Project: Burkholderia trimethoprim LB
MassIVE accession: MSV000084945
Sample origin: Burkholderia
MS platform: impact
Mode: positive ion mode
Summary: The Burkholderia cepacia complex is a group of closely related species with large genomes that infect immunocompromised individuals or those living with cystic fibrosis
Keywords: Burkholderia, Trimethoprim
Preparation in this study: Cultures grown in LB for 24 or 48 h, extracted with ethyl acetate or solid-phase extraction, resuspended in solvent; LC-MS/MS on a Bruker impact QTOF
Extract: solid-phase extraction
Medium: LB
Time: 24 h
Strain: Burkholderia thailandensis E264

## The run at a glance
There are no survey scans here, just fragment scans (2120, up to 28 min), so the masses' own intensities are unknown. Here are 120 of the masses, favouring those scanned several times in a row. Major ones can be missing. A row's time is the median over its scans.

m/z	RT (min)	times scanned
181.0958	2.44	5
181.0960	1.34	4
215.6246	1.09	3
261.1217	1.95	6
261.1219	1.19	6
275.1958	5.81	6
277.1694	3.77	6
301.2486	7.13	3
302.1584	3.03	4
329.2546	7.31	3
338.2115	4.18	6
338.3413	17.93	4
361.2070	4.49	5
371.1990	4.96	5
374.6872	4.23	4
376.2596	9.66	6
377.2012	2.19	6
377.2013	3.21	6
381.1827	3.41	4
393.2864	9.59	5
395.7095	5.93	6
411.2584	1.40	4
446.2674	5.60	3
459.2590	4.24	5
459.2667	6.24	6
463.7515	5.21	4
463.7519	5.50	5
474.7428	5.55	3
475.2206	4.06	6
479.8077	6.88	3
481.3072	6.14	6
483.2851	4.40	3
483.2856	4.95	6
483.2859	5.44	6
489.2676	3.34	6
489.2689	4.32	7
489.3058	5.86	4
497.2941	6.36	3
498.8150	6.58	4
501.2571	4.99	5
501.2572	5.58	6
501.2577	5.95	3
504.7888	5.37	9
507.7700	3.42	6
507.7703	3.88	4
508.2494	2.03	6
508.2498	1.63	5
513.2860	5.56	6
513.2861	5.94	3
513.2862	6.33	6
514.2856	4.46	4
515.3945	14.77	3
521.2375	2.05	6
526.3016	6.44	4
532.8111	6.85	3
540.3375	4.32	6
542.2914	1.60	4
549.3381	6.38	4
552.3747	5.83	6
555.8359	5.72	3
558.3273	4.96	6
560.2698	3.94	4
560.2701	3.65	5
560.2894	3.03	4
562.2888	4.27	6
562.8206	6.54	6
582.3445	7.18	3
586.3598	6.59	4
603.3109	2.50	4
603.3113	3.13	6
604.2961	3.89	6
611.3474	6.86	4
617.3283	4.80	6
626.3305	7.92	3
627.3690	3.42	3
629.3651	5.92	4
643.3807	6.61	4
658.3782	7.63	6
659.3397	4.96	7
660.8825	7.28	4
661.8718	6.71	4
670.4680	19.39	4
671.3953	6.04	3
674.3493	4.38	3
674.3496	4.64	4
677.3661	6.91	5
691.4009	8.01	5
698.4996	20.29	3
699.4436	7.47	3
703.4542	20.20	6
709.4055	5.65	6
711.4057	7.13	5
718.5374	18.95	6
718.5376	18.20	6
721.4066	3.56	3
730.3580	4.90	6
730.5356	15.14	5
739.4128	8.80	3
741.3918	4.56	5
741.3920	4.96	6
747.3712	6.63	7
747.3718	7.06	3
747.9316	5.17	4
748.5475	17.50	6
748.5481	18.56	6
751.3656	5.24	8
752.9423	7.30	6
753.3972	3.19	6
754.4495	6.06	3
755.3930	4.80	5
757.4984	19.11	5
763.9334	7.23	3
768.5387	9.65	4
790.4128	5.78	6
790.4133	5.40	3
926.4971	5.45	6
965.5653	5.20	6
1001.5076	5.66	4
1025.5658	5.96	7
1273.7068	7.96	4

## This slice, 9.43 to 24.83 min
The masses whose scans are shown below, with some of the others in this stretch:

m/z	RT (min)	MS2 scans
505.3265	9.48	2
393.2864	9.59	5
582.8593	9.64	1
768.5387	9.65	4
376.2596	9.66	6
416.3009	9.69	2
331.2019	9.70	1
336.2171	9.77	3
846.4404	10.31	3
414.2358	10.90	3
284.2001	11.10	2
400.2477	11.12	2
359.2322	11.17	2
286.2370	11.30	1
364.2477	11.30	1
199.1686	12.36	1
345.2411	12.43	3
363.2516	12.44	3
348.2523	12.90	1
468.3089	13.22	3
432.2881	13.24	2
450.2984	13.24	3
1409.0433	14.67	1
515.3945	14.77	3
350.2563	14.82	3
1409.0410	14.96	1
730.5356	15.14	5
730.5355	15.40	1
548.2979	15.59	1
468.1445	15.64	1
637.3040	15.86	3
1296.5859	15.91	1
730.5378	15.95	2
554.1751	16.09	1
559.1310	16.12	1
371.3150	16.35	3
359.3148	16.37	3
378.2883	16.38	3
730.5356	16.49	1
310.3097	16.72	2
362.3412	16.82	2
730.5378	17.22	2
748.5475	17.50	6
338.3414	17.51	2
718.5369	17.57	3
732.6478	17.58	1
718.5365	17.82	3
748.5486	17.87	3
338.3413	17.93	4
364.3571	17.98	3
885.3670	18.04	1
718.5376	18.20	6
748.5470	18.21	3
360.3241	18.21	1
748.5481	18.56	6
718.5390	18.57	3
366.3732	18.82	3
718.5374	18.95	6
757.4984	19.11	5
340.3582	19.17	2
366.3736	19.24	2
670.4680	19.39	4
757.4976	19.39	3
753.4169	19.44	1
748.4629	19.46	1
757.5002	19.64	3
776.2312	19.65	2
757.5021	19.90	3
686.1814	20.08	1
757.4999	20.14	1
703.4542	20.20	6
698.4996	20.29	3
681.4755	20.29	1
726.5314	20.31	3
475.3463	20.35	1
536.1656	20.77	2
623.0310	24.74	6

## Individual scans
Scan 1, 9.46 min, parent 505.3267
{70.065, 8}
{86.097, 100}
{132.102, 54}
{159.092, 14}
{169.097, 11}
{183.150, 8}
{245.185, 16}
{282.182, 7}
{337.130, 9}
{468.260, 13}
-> By mass alone: 86.097 C5H12N+, 70.065 C4H8N+. Formula candidates: C28H45N2O6+ 0.13. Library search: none.

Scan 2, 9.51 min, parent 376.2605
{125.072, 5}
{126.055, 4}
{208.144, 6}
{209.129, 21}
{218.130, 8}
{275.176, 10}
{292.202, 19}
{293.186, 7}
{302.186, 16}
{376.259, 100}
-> [M+H]+ of C21H33N3O3, probably CC(C)(C)C(=O)Nc1cc(NC(=O)C(C)(C)C)cc(NC(=O)C(C)(C)C)c1. Likely class: Benzene and substituted derivatives.
Fragment ions:
376.259: precursor
302.186: C17H24N3O2+ loss of C4H10O
275.176: C16H23N2O2+ from *c1cc(NC(=O)C(C)(C)C)cc(NC(=O)C(C)(C)C)c1
209.129: C11H17N2O2+
208.144: C11H18N3O+
126.055: C6H8NO2+
125.072: C6H9N2O+
Candidates for C21H33N3O3 [M+H]+, with the chance of each:
CC(C)(C)C(=O)Nc1cc(NC(=O)C(C)(C)C)cc(NC(=O)C(C)(C)C)c1 0.71
other 0.29

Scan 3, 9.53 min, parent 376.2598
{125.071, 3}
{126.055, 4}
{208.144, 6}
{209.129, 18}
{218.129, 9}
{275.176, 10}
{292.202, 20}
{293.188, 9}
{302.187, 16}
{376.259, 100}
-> [M+H]+ of C21H33N3O3, probably CC(C)(C)C(=O)Nc1cc(NC(=O)C(C)(C)C)cc(NC(=O)C(C)(C)C)c1.
Fragment ions:
376.259: precursor
302.187: C17H24N3O2+ loss of C4H10O
275.176: C16H23N2O2+ from *c1cc(NC(=O)C(C)(C)C)cc(NC(=O)C(C)(C)C)c1
218.129: C12H16N3O+
209.129: C11H17N2O2+
208.144: C11H18N3O+
126.055: C6H8NO2+
125.071: C6H9N2O+
Candidates for C21H33N3O3 [M+H]+, with the chance of each:
CC(C)(C)C(=O)Nc1cc(NC(=O)C(C)(C)C)cc(NC(=O)C(C)(C)C)c1 0.71
other 0.29

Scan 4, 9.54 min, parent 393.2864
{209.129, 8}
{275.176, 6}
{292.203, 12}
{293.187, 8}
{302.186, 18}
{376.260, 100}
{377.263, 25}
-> Appears at about the same time as scan 2, and together they fit one molecule, C21H33N3O3, as [M+H]+ there and [M+NH4]+ here. Tentatively CC(C)(C)C(=O)Nc1cc(NC(=O)C(C)(C)C)cc(NC(=O)C(C)(C)C)c1 (C21H33N3O3, [M+NH4]+). Likely class: Benzene and substituted derivatives.
Fragment ions:
376.260: C21H34N3O3+ loss of NH3
293.187: C16H25N2O3+
292.203: C16H26N3O2+
275.176: C16H23N2O2+
209.129: C11H17N2O2+
Candidates for C21H33N3O3 [M+NH4]+, with the chance of each:
CC(C)(C)C(=O)Nc1cc(NC(=O)C(C)(C)C)cc(NC(=O)C(C)(C)C)c1 0.67
N-[3,5-bis(2-methylbutanoylamino)phenyl]-2-methylbutanamide, CCC(C)C(=O)Nc1cc(NC(=O)C(C)CC)cc(NC(=O)C(C)CC)c1 0.05
other 0.28

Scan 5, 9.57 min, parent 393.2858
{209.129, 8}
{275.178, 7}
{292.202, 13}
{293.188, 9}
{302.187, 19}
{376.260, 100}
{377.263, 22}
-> Comes out with scan 2, and the two masses fit one molecule, C21H33N3O3, as [M+H]+ there and [M+NH4]+ here. Tentatively CC(C)(C)C(=O)Nc1cc(NC(=O)C(C)(C)C)cc(NC(=O)C(C)(C)C)c1 (C21H33N3O3, [M+NH4]+). Likely class: Benzene and substituted derivatives.
Fragment ions:
376.260: C21H34N3O3+ loss of NH3
292.202: C16H26N3O2+
275.178: C16H23N2O2+
209.129: C11H17N2O2+
Candidates for C21H33N3O3 [M+NH4]+, with the chance of each:
CC(C)(C)C(=O)Nc1cc(NC(=O)C(C)(C)C)cc(NC(=O)C(C)(C)C)c1 0.67
N-[3,5-bis(2-methylbutanoylamino)phenyl]-2-methylbutanamide, CCC(C)C(=O)Nc1cc(NC(=O)C(C)CC)cc(NC(=O)C(C)CC)c1 0.05
other 0.28

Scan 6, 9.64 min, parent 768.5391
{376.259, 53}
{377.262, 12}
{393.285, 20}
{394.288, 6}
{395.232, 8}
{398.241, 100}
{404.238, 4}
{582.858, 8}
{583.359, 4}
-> Comes out with scan 2, and the two masses fit one molecule, C21H33N3O3, as [M+H]+ there and [2M+NH4]+ here. So this ion is probably C42H70N7O6+.
Fragment ions:
583.359: C31H47N6O5+

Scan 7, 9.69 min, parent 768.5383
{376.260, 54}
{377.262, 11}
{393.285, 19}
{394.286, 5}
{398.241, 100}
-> Comes out with scan 2, and the two masses fit one molecule, C21H33N3O3, as [M+H]+ there and [2M+NH4]+ here. Tentatively CC(C)(C)C(=O)Nc1cc(NC(=O)C(C)(C)C)cc(NC(=O)C(C)(C)C)c1 (C21H33N3O3, [2M+NH4]+). Likely class: Benzene and substituted derivatives. Another ion of the same compound would help confirm this.

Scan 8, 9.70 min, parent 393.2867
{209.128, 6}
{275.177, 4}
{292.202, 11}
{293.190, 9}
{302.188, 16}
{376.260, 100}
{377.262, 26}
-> Elutes with scan 2, and the two masses fit one molecule, C21H33N3O3, as [M+H]+ there and [M+NH4]+ here. Tentatively CC(C)(C)C(=O)Nc1cc(NC(=O)C(C)(C)C)cc(NC(=O)C(C)(C)C)c1 (C21H33N3O3, [M+NH4]+). Likely class: Benzene and substituted derivatives.
Fragment ions:
376.260: C21H34N3O3+ loss of NH3
292.202: C16H26N3O2+
275.177: C16H23N2O2+
209.128: C11H17N2O2+
Candidates for C21H33N3O3 [M+NH4]+, with the chance of each:
CC(C)(C)C(=O)Nc1cc(NC(=O)C(C)(C)C)cc(NC(=O)C(C)(C)C)c1 0.67
N-[3,5-bis(2-methylbutanoylamino)phenyl]-2-methylbutanamide, CCC(C)C(=O)Nc1cc(NC(=O)C(C)CC)cc(NC(=O)C(C)CC)c1 0.05
other 0.28

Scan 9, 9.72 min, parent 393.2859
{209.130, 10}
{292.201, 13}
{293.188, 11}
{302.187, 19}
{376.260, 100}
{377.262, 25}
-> This mass peaks at the same time as that of scan 2, and together they fit one molecule, C21H33N3O3, as [M+H]+ there and [M+NH4]+ here. Tentatively CC(C)(C)C(=O)Nc1cc(NC(=O)C(C)(C)C)cc(NC(=O)C(C)(C)C)c1 (C21H33N3O3, [M+NH4]+). Likely class: Benzene and substituted derivatives.
Fragment ions:
376.260: C21H34N3O3+ loss of NH3
292.201: C16H26N3O2+
Candidates for C21H33N3O3 [M+NH4]+, with the chance of each:
CC(C)(C)C(=O)Nc1cc(NC(=O)C(C)(C)C)cc(NC(=O)C(C)(C)C)c1 0.67
N-[3,5-bis(2-methylbutanoylamino)phenyl]-2-methylbutanamide, CCC(C)C(=O)Nc1cc(NC(=O)C(C)CC)cc(NC(=O)C(C)CC)c1 0.05
other 0.28

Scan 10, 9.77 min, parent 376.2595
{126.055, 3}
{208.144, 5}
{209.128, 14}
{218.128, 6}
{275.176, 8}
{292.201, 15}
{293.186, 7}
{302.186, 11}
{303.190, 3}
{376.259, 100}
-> [M+H]+ of C21H33N3O3, probably CC(C)(C)C(=O)Nc1cc(NC(=O)C(C)(C)C)cc(NC(=O)C(C)(C)C)c1. Likely class: Benzene and substituted derivatives.
Fragment ions:
376.259: precursor
302.186: C17H24N3O2+ loss of C4H10O
292.201: C16H26N3O2+ from *Nc1cc(NC(=O)C(C)(C)C)cc(NC(=O)C(C)(C)C)c1
275.176: C16H23N2O2+ from *c1cc(NC(=O)C(C)(C)C)cc(NC(=O)C(C)(C)C)c1
218.128: C12H16N3O+
209.128: C11H17N2O2+
208.144: C11H18N3O+
126.055: C6H8NO2+
Candidates for C21H33N3O3 [M+H]+, with the chance of each:
CC(C)(C)C(=O)Nc1cc(NC(=O)C(C)(C)C)cc(NC(=O)C(C)(C)C)c1 0.71
other 0.29

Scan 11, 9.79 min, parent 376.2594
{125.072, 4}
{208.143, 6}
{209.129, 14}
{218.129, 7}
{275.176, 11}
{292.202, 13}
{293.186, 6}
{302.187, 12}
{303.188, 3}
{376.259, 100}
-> [M+H]+ of C21H33N3O3, probably CC(C)(C)C(=O)Nc1cc(NC(=O)C(C)(C)C)cc(NC(=O)C(C)(C)C)c1. Likely class: Benzene and substituted derivatives.
Fragment ions:
376.259: precursor
302.187: C17H24N3O2+ loss of C4H10O
275.176: C16H23N2O2+ from *c1cc(NC(=O)C(C)(C)C)cc(NC(=O)C(C)(C)C)c1
218.129: C12H16N3O+
209.129: C11H17N2O2+
208.143: C11H18N3O+
125.072: C6H9N2O+
Candidates for C21H33N3O3 [M+H]+, with the chance of each:
CC(C)(C)C(=O)Nc1cc(NC(=O)C(C)(C)C)cc(NC(=O)C(C)(C)C)c1 0.70
other 0.30

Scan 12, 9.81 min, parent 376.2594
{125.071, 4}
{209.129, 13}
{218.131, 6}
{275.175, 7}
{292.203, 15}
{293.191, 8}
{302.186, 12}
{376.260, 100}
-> Tentatively CC(C)(C)C(=O)Nc1cc(NC(=O)C(C)(C)C)cc(NC(=O)C(C)(C)C)c1 (C21H33N3O3, [M+H]+). Likely class: Benzene and substituted derivatives.
Fragment ions:
376.260: precursor
302.186: C17H24N3O2+ loss of C4H10O
275.175: C16H23N2O2+
209.129: C11H17N2O2+
125.071: C6H9N2O+
Candidates for C21H33N3O3 [M+H]+, with the chance of each:
CC(C)(C)C(=O)Nc1cc(NC(=O)C(C)(C)C)cc(NC(=O)C(C)(C)C)c1 0.69
other 0.31

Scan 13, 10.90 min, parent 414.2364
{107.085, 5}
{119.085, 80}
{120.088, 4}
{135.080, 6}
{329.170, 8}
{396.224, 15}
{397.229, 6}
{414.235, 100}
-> Mass differences fit H2O to 396.224. No formula scored well. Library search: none.

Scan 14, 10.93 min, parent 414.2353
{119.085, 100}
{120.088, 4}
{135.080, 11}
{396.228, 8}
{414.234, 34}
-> Formula candidates: C23H32N3O4+ 0.32. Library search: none.

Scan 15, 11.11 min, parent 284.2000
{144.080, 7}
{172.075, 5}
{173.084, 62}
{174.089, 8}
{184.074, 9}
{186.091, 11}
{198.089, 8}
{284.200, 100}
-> Tentatively 3-methyl-2-[(E)-non-2-enyl]-1H-quinolin-4-one, CCCCCCC=CCc1[nH]c2ccccc2c(=O)c1C (C19H25NO, [M+H]+). Likely class: Quinolines and derivatives.
Fragment ions:
284.200: precursor
198.089: C13H12NO+ loss of C6H14
186.091: C12H12NO+ loss of C7H14
172.075: C11H10NO+
144.080: C10H10N+
Candidates for C19H25NO [M+H]+, with the chance of each:
3-methyl-2-[(E)-non-2-enyl]-1H-quinolin-4-one, CCCCCCC=CCc1[nH]c2ccccc2c(=O)c1C 0.62
2-methyl-3-[(Z)-non-2-enyl]-1H-quinolin-4-one, CCCCCCC=CCc1c(C)[nH]c2ccccc2c1=O 0.06
other 0.32

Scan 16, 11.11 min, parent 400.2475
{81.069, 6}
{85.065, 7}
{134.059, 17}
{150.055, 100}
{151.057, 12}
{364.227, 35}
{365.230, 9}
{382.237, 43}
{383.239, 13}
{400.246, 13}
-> Likely formula C24H33NO4 ([M+H]+, ion C24H34NO4+).
Fragment ions:
400.246: precursor
382.237: C24H32NO3+ loss of H2O
364.227: C24H30NO2+ loss of 2 H2O
150.055: C8H8NO2+
134.059: C8H8NO+
85.065: C5H9O+
81.069: C6H9+
Candidates for C24H33NO4 [M+H]+, with the chance of each:
CC(=CCCC(C)=CCc1cc(C(=O)O)ccc1N)CCC=C(C)CCC(=O)O (in silico) 0.17
other 0.83

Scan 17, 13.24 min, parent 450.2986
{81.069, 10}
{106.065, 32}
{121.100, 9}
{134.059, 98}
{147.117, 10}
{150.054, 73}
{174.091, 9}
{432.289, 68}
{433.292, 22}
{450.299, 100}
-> Tentative composition C29H40NO3+.
Fragment ions:
450.299: precursor
432.289: C29H38NO2+ loss of H2O
174.091: C11H12NO+
150.054: C8H8NO2+
147.117: C11H15+
134.059: C8H8NO+
121.100: C9H13+
106.065: C7H8N+
81.069: C6H9+

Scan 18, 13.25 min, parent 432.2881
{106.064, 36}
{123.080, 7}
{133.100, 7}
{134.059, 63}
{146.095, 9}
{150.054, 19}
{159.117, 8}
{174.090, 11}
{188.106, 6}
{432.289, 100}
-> Formula candidates: C29H38NO2+ 0.78; C21H42N3O4S+ 0.15. If right, neutral C29H37NO2, [M+H]+. Assuming C29H38NO2+: assigned product ions: 188.106 C12H14NO+, 174.090 C11H12NO+, 159.117 C12H15+, 150.054 C8H8NO2+, 146.095 C10H12N+, 134.059 C8H8NO+, 133.100 C10H13+, 123.080 C8H11O+, 106.064 C7H8N+. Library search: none.

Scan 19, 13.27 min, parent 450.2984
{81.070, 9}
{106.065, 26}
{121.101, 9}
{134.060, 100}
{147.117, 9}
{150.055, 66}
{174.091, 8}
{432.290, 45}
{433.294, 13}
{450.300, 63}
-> Tentative composition C29H40NO3+.
Fragment ions:
450.300: precursor
432.290: C29H38NO2+ loss of H2O
174.091: C11H12NO+
150.055: C8H8NO2+
147.117: C11H15+
134.060: C8H8NO+
121.101: C9H13+
106.065: C7H8N+
81.070: C6H9+

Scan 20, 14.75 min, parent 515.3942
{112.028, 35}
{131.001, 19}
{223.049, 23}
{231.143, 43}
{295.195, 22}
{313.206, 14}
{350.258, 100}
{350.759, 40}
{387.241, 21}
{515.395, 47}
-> No formula scored well. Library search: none.

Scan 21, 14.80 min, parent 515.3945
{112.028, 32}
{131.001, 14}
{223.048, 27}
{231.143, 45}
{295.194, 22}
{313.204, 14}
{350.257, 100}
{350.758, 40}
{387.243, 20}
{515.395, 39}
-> No formula scored well. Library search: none.

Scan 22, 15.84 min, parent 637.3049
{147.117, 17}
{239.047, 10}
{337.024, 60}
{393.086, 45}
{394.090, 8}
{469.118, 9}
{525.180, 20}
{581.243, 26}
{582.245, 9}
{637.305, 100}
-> Tentative composition C33H51O8P2+.
Fragment ions:
637.305: precursor
581.243: C29H43O8P2+ loss of C4H8
525.180: C25H35O8P2+
469.118: C21H27O8P2+
393.086: C15H23O8P2+
147.117: C11H15+
Candidates for C33H50O8P2 [M+H]+, with the chance of each:
CC(C)(C)c1ccc(OP2(=O)OCC3(CO2)COP(=O)(Oc2ccc(C(C)(C)C)cc2C(C)(C)C)OC3)c(C(C)(C)C)c1 0.47
other 0.53

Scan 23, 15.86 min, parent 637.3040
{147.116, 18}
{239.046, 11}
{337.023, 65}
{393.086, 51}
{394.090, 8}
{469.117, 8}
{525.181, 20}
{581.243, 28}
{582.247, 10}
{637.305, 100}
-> Tentative composition C33H51O8P2+.
Fragment ions:
637.305: precursor
581.243: C29H43O8P2+ loss of C4H8
525.181: C25H35O8P2+
469.117: C21H27O8P2+
393.086: C15H23O8P2+
147.116: C11H15+
Candidates for C33H50O8P2 [M+H]+, with the chance of each:
CC(C)(C)c1ccc(OP2(=O)OCC3(CO2)COP(=O)(Oc2ccc(C(C)(C)C)cc2C(C)(C)C)OC3)c(C(C)(C)C)c1 0.47
other 0.53

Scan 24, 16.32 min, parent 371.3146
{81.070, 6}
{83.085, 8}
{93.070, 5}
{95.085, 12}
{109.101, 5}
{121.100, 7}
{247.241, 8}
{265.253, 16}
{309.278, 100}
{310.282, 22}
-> Tentatively 2-(2-hydroxyethoxy)ethyl (Z)-octadec-9-enoate, CCCCCCCCC=CCCCCCCCC(=O)OCCOCCO or a related isomer (C22H42O4, [M+H]+).
Fragment ions:
309.278: C20H37O2+ loss of C2H6O2
265.253: C18H33O+
121.100: C9H13+
109.101: C8H13+
95.085: C7H11+
93.070: C7H9+
83.085: C6H11+
81.070: C6H9+

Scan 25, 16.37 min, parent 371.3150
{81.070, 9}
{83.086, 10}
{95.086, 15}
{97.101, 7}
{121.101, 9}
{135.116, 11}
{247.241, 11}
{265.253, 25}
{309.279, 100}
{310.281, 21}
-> Tentatively 2-(2-hydroxyethoxy)ethyl (Z)-octadec-9-enoate, CCCCCCCCC=CCCCCCCCC(=O)OCCOCCO or a related isomer (C22H42O4, [M+H]+). Likely class: Fatty Acyls.
Fragment ions:
309.279: C20H37O2+ loss of C2H6O2
265.253: C18H33O+
135.116: C10H15+
121.101: C9H13+
97.101: C7H13+
95.086: C7H11+
83.086: C6H11+
81.070: C6H9+

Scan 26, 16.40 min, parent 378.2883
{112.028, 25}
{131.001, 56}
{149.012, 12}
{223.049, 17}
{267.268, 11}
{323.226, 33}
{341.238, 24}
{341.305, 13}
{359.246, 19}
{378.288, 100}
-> No formula scored well. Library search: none.

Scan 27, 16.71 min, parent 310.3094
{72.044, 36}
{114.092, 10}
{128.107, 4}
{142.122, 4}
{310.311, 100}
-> Likely the lipid FA 18:1 amide of dimethylamine (C20H39NO, [M+H]+).
Fragment ions:
310.311: precursor
142.122: C8H16NO+
128.107: C7H14NO+
114.092: C6H12NO+
72.044: C3H6NO+

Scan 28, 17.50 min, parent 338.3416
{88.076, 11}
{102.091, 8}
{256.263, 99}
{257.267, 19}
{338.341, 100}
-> [M+H]+ of C22H43NO; probably N-cyclohexylhexadecanamide, CCCCCCCCCCCCCCCC(=O)NC1CCCCC1 or a near isomer. Likely class: Fatty Acyls.
Fragment ions:
338.341: precursor
256.263: C16H34NO+ loss of C6H10
102.091: C5H12NO+
88.076: C4H10NO+

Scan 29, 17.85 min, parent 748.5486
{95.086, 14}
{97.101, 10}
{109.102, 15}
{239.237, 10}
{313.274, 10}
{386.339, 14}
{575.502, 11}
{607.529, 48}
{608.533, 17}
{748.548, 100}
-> Likely formula C40H78NO9P ([M+H]+, ion C40H79NO9P+). Likely class: Glycerophospholipids.
Fragment ions:
748.548: precursor
607.529: C38H71O5+
575.502: C37H67O4+
386.339: C26H44NO+
313.274: C19H37O3+
239.237: C16H31O+
109.102: C8H13+
97.101: C7H13+
95.086: C7H11+

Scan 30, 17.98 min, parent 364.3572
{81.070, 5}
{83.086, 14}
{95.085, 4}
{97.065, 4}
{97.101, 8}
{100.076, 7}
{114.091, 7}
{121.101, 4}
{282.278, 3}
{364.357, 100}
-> Likely formula C24H45NO ([M+H]+, ion C24H46NO+).
Fragment ions:
364.357: precursor
282.278: C18H36NO+ loss of C6H10
121.101: C9H13+
114.091: C6H12NO+
100.076: C5H10NO+
97.101: C7H13+
97.065: C6H9O+
95.085: C7H11+
83.086: C6H11+
81.070: C6H9+

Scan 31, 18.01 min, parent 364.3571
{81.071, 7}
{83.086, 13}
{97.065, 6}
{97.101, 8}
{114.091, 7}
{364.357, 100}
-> Tentative composition C24H46NO+.
Fragment ions:
364.357: precursor
114.091: C6H12NO+
97.101: C7H13+
97.065: C6H9O+
83.086: C6H11+
81.071: C6H9+

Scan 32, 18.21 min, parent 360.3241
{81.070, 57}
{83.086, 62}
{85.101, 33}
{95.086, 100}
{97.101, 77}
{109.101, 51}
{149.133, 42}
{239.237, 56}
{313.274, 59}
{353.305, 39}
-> Tentatively the lipid FA 22:1 amide (C22H43NO, [M+Na]+). Another ion of the same compound would help confirm this.
Fragment ions:
239.237: C16H31O+
149.133: C11H17+
109.101: C8H13+
97.101: C7H13+
95.086: C7H11+
85.101: C6H13+
83.086: C6H11+
81.070: C6H9+

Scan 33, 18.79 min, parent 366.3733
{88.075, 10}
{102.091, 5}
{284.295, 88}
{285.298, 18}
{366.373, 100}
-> [M+H]+ of C24H47NO; probably N-cyclohexyloctadecanamide, CCCCCCCCCCCCCCCCCC(=O)NC1CCCCC1 or a near isomer. Likely class: Fatty Acyls.
Fragment ions:
366.373: precursor
284.295: C18H38NO+ loss of C6H10
102.091: C5H12NO+
88.075: C4H10NO+

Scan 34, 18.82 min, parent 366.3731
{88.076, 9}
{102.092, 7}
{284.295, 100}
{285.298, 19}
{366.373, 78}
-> [M+H]+ of C24H47NO; probably N-cyclohexyloctadecanamide, CCCCCCCCCCCCCCCCCC(=O)NC1CCCCC1 or a near isomer. Likely class: Fatty Acyls.
Fragment ions:
366.373: precursor
284.295: C18H38NO+ loss of C6H10
102.092: C5H12NO+
88.076: C4H10NO+

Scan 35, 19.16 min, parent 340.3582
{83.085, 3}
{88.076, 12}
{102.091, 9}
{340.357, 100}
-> Tentatively Docosanamide, CCCCCCCCCCCCCCCCCCCCCC(N)=O or a related isomer (C22H45NO, [M+H]+). Likely class: Fatty Acyls.
Fragment ions:
340.357: precursor
102.091: C5H12NO+
88.076: C4H10NO+
83.085: C6H11+

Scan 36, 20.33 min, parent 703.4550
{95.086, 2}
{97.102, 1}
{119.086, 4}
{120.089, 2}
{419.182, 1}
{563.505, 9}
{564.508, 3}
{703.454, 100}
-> Tentative composition C42H64NaO7+. Another ion of the same compound would help confirm this.

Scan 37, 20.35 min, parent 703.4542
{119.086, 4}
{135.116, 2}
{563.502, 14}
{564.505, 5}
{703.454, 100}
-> Tentative composition C42H64NaO7+. Another ion of the same compound would help confirm this.

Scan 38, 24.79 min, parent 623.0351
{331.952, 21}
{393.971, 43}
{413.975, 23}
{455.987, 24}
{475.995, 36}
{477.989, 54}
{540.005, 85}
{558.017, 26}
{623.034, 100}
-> Formula candidates: C21H19O22+ 0.22. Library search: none.

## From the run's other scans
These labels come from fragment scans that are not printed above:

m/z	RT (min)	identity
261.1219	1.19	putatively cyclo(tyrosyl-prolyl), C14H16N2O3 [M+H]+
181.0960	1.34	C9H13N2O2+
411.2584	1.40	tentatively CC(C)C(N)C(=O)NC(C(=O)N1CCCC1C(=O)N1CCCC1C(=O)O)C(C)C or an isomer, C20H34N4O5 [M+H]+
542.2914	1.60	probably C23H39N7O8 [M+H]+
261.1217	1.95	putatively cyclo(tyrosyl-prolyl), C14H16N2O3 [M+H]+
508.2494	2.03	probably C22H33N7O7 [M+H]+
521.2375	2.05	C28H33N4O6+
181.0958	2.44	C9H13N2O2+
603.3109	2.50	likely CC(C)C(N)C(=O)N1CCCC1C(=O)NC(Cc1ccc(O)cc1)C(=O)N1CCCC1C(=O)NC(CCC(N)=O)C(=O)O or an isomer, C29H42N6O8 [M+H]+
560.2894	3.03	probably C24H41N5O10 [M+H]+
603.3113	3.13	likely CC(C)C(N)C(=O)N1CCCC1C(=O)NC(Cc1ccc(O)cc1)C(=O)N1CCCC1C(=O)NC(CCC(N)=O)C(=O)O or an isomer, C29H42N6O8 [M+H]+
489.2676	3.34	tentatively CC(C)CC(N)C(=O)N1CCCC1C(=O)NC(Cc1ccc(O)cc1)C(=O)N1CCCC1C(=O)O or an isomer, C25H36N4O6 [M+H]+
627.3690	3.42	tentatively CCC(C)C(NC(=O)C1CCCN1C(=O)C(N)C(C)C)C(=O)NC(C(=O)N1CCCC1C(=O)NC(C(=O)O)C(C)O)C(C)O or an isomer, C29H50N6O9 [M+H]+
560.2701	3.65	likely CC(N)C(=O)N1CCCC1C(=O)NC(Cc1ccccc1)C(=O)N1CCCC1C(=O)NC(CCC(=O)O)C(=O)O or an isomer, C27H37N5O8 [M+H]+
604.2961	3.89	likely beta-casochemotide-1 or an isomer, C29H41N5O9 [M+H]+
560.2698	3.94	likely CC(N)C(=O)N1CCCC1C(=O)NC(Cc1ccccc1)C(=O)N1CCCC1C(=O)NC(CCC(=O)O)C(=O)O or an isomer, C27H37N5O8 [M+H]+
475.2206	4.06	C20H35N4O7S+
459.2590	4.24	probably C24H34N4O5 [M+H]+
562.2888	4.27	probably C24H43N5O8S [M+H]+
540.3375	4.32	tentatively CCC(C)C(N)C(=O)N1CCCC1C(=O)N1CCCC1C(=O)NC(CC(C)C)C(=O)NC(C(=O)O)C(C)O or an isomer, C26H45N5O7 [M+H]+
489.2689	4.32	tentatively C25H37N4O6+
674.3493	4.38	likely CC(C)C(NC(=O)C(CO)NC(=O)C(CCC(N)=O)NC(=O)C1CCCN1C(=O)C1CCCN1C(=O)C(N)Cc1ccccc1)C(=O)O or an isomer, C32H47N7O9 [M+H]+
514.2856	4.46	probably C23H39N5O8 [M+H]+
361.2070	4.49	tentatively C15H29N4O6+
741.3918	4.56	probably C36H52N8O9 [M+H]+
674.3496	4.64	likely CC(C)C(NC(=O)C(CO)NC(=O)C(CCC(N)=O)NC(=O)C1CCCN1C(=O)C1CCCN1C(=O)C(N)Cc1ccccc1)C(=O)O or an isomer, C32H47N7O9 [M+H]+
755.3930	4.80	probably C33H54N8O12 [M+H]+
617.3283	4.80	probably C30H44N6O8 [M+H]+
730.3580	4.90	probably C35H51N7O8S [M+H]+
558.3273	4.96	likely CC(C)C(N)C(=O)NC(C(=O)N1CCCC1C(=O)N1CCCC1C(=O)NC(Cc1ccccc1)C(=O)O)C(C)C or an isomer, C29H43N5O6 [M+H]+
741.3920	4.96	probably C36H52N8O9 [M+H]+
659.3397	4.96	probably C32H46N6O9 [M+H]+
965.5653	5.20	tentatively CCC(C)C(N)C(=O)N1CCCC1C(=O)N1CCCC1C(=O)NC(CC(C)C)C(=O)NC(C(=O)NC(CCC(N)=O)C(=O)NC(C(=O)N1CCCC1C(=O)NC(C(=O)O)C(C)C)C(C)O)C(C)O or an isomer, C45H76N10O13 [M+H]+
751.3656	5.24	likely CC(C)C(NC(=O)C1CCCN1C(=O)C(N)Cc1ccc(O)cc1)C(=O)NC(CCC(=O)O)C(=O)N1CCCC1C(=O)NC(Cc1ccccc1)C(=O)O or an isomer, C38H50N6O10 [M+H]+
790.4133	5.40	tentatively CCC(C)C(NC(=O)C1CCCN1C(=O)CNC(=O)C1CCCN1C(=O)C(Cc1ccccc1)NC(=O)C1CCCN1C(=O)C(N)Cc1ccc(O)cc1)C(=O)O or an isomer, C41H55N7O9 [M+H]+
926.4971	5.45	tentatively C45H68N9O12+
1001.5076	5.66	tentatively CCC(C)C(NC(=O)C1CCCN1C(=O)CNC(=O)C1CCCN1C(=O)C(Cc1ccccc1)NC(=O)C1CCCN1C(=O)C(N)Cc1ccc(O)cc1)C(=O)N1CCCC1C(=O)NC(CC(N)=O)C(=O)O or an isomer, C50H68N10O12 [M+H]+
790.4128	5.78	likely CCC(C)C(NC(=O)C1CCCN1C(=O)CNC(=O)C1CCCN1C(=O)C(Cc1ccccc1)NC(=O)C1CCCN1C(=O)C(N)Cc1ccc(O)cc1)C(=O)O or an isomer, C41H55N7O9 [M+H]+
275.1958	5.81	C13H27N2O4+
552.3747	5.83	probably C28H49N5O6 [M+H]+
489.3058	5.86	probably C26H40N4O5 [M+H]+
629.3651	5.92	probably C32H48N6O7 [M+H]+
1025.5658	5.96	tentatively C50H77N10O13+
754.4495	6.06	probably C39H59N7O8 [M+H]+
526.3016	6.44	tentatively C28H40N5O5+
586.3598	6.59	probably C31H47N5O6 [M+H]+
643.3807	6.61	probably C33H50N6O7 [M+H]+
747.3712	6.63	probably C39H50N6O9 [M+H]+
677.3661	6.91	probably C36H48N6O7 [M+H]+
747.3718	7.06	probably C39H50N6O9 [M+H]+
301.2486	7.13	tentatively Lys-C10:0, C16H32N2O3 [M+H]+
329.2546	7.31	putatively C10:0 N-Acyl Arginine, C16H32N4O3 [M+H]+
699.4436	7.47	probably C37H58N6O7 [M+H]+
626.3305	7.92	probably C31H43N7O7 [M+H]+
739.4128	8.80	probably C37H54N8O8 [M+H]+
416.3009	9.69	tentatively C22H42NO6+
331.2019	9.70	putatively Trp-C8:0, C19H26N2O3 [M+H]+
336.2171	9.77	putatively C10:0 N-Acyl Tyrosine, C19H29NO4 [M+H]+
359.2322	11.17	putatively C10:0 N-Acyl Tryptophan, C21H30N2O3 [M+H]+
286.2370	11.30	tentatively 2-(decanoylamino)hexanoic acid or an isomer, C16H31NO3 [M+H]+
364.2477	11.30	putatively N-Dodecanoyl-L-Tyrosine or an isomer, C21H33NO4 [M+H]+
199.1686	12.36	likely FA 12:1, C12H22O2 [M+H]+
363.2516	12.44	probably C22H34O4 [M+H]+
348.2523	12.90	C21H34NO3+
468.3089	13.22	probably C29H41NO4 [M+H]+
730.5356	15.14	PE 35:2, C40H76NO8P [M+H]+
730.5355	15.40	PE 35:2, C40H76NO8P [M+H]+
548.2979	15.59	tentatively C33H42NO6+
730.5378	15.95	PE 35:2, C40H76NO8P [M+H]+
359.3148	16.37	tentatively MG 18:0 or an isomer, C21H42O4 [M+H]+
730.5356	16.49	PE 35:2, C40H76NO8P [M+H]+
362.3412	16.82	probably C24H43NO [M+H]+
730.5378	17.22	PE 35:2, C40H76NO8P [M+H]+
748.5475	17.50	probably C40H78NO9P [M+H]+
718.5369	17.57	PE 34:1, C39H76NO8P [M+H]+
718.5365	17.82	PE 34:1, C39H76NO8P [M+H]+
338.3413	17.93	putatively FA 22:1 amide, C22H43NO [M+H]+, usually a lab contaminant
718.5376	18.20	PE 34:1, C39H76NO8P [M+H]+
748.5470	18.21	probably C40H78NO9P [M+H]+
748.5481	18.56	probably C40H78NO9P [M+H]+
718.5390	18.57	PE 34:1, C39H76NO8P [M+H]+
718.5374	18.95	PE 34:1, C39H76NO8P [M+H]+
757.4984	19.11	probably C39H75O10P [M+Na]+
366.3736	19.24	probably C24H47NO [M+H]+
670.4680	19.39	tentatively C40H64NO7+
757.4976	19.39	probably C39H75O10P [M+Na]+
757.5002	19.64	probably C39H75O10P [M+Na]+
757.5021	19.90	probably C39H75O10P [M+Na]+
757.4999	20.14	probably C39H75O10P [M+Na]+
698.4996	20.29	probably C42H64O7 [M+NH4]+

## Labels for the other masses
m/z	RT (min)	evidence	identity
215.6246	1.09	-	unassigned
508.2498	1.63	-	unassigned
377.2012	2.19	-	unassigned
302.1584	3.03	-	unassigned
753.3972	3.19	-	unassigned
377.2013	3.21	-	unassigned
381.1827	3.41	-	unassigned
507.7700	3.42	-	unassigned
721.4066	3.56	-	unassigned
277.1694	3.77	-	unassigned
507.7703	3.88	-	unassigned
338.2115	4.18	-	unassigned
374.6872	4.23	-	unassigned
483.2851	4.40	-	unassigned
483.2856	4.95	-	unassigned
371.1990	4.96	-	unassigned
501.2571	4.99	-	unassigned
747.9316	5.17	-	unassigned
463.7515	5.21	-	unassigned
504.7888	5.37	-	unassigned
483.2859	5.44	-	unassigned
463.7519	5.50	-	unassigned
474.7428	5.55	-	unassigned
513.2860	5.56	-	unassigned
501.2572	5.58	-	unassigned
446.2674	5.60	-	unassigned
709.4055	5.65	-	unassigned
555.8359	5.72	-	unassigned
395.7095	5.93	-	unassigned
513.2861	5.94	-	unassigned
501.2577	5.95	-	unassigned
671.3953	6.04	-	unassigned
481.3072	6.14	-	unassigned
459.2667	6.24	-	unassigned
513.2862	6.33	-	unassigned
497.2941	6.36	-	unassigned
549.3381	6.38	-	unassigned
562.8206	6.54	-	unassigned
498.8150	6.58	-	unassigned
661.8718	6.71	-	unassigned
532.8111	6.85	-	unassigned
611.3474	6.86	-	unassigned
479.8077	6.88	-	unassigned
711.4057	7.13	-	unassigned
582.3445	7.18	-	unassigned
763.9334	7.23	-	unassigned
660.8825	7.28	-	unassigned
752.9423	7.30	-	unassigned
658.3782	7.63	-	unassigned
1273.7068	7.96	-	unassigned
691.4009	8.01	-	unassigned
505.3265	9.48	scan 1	unassigned
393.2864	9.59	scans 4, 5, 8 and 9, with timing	probably [M+NH4]+ of the molecule that gives 376.2596 (C21H33N3O3), usually a lab contaminant
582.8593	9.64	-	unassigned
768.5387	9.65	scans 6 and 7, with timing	probably [2M+NH4]+ of the molecule that gives 376.2596 (C21H33N3O3), usually a lab contaminant
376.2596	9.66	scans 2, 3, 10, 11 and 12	likely CC(C)(C)C(=O)Nc1cc(NC(=O)C(C)(C)C)cc(NC(=O)C(C)(C)C)c1, C21H33N3O3 [M+H]+, usually a lab contaminant
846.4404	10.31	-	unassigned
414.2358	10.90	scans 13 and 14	unassigned
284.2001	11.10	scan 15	tentatively 3-methyl-2-[(E)-non-2-enyl]-1H-quinolin-4-one, C19H25NO [M+H]+
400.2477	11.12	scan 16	probably C24H33NO4 [M+H]+
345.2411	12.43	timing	probably [M+H-H2O]+ of the molecule that gives 363.2516 (C22H34O4)
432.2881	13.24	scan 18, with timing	probably [M+H-2H2O]+ of the molecule that gives 468.3089 (C29H41NO4)
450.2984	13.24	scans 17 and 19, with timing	probably [M+H-H2O]+ of the molecule that gives 468.3089 (C29H41NO4)
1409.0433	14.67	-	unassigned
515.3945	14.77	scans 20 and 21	unassigned
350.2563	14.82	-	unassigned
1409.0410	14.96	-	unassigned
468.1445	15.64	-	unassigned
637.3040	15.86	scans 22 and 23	tentatively C33H51O8P2+
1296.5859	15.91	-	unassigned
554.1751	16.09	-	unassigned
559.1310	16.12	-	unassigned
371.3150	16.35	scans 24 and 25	tentatively 2-(2-hydroxyethoxy)ethyl (Z)-octadec-9-enoate or an isomer, C22H42O4 [M+H]+, usually a lab contaminant
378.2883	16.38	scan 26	unassigned
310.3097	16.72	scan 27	likely FA 18:1 amide of dimethylamine, C20H39NO [M+H]+, usually a lab contaminant
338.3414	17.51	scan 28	likely N-cyclohexylhexadecanamide or an isomer, C22H43NO [M+H]+, usually a lab contaminant
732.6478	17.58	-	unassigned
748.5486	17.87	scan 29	probably C40H78NO9P [M+H]+
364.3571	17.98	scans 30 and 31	probably C24H45NO [M+H]+
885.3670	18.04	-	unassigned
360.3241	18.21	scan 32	tentatively FA 22:1 amide, C22H43NO [M+Na]+, usually a lab contaminant
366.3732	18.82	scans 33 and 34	likely N-cyclohexyloctadecanamide or an isomer, C24H47NO [M+H]+, usually a lab contaminant
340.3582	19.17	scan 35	tentatively Docosanamide or an isomer, C22H45NO [M+H]+, usually a lab contaminant
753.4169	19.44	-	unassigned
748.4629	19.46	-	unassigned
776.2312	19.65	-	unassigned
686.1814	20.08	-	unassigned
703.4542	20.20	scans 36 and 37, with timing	probably [M+Na]+ of the molecule that gives 698.4996 (C42H64O7)
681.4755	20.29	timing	probably [M+H]+ of the molecule that gives 698.4996 (C42H64O7)
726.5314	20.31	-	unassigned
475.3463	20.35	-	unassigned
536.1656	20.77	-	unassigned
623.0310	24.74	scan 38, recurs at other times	unassigned (perhaps background, or a peak's tail)

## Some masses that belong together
- At 9.66 min, 3 masses probably come from one molecule, likely CC(C)(C)C(=O)Nc1cc(NC(=O)C(C)(C)C)cc(NC(=O)C(C)(C)C)c1 (C21H33N3O3), usually a lab contaminant: 376.2596 [M+H]+, 393.2864 [M+NH4]+ and 768.5387 [2M+NH4]+.
- At 12.44 min, 2 masses probably come from one molecule, C22H34O4: 363.2516 [M+H]+ and 345.2411 [M+H-H2O]+.
- At 13.22 min, 3 masses probably come from one molecule, C29H41NO4: 468.3089 [M+H]+, 450.2984 [M+H-H2O]+ and 432.2881 [M+H-2H2O]+.
- At 20.29 min, 3 masses probably come from one molecule, C42H64O7: 698.4996 [M+NH4]+, 681.4755 [M+H]+ and 703.4542 [M+Na]+.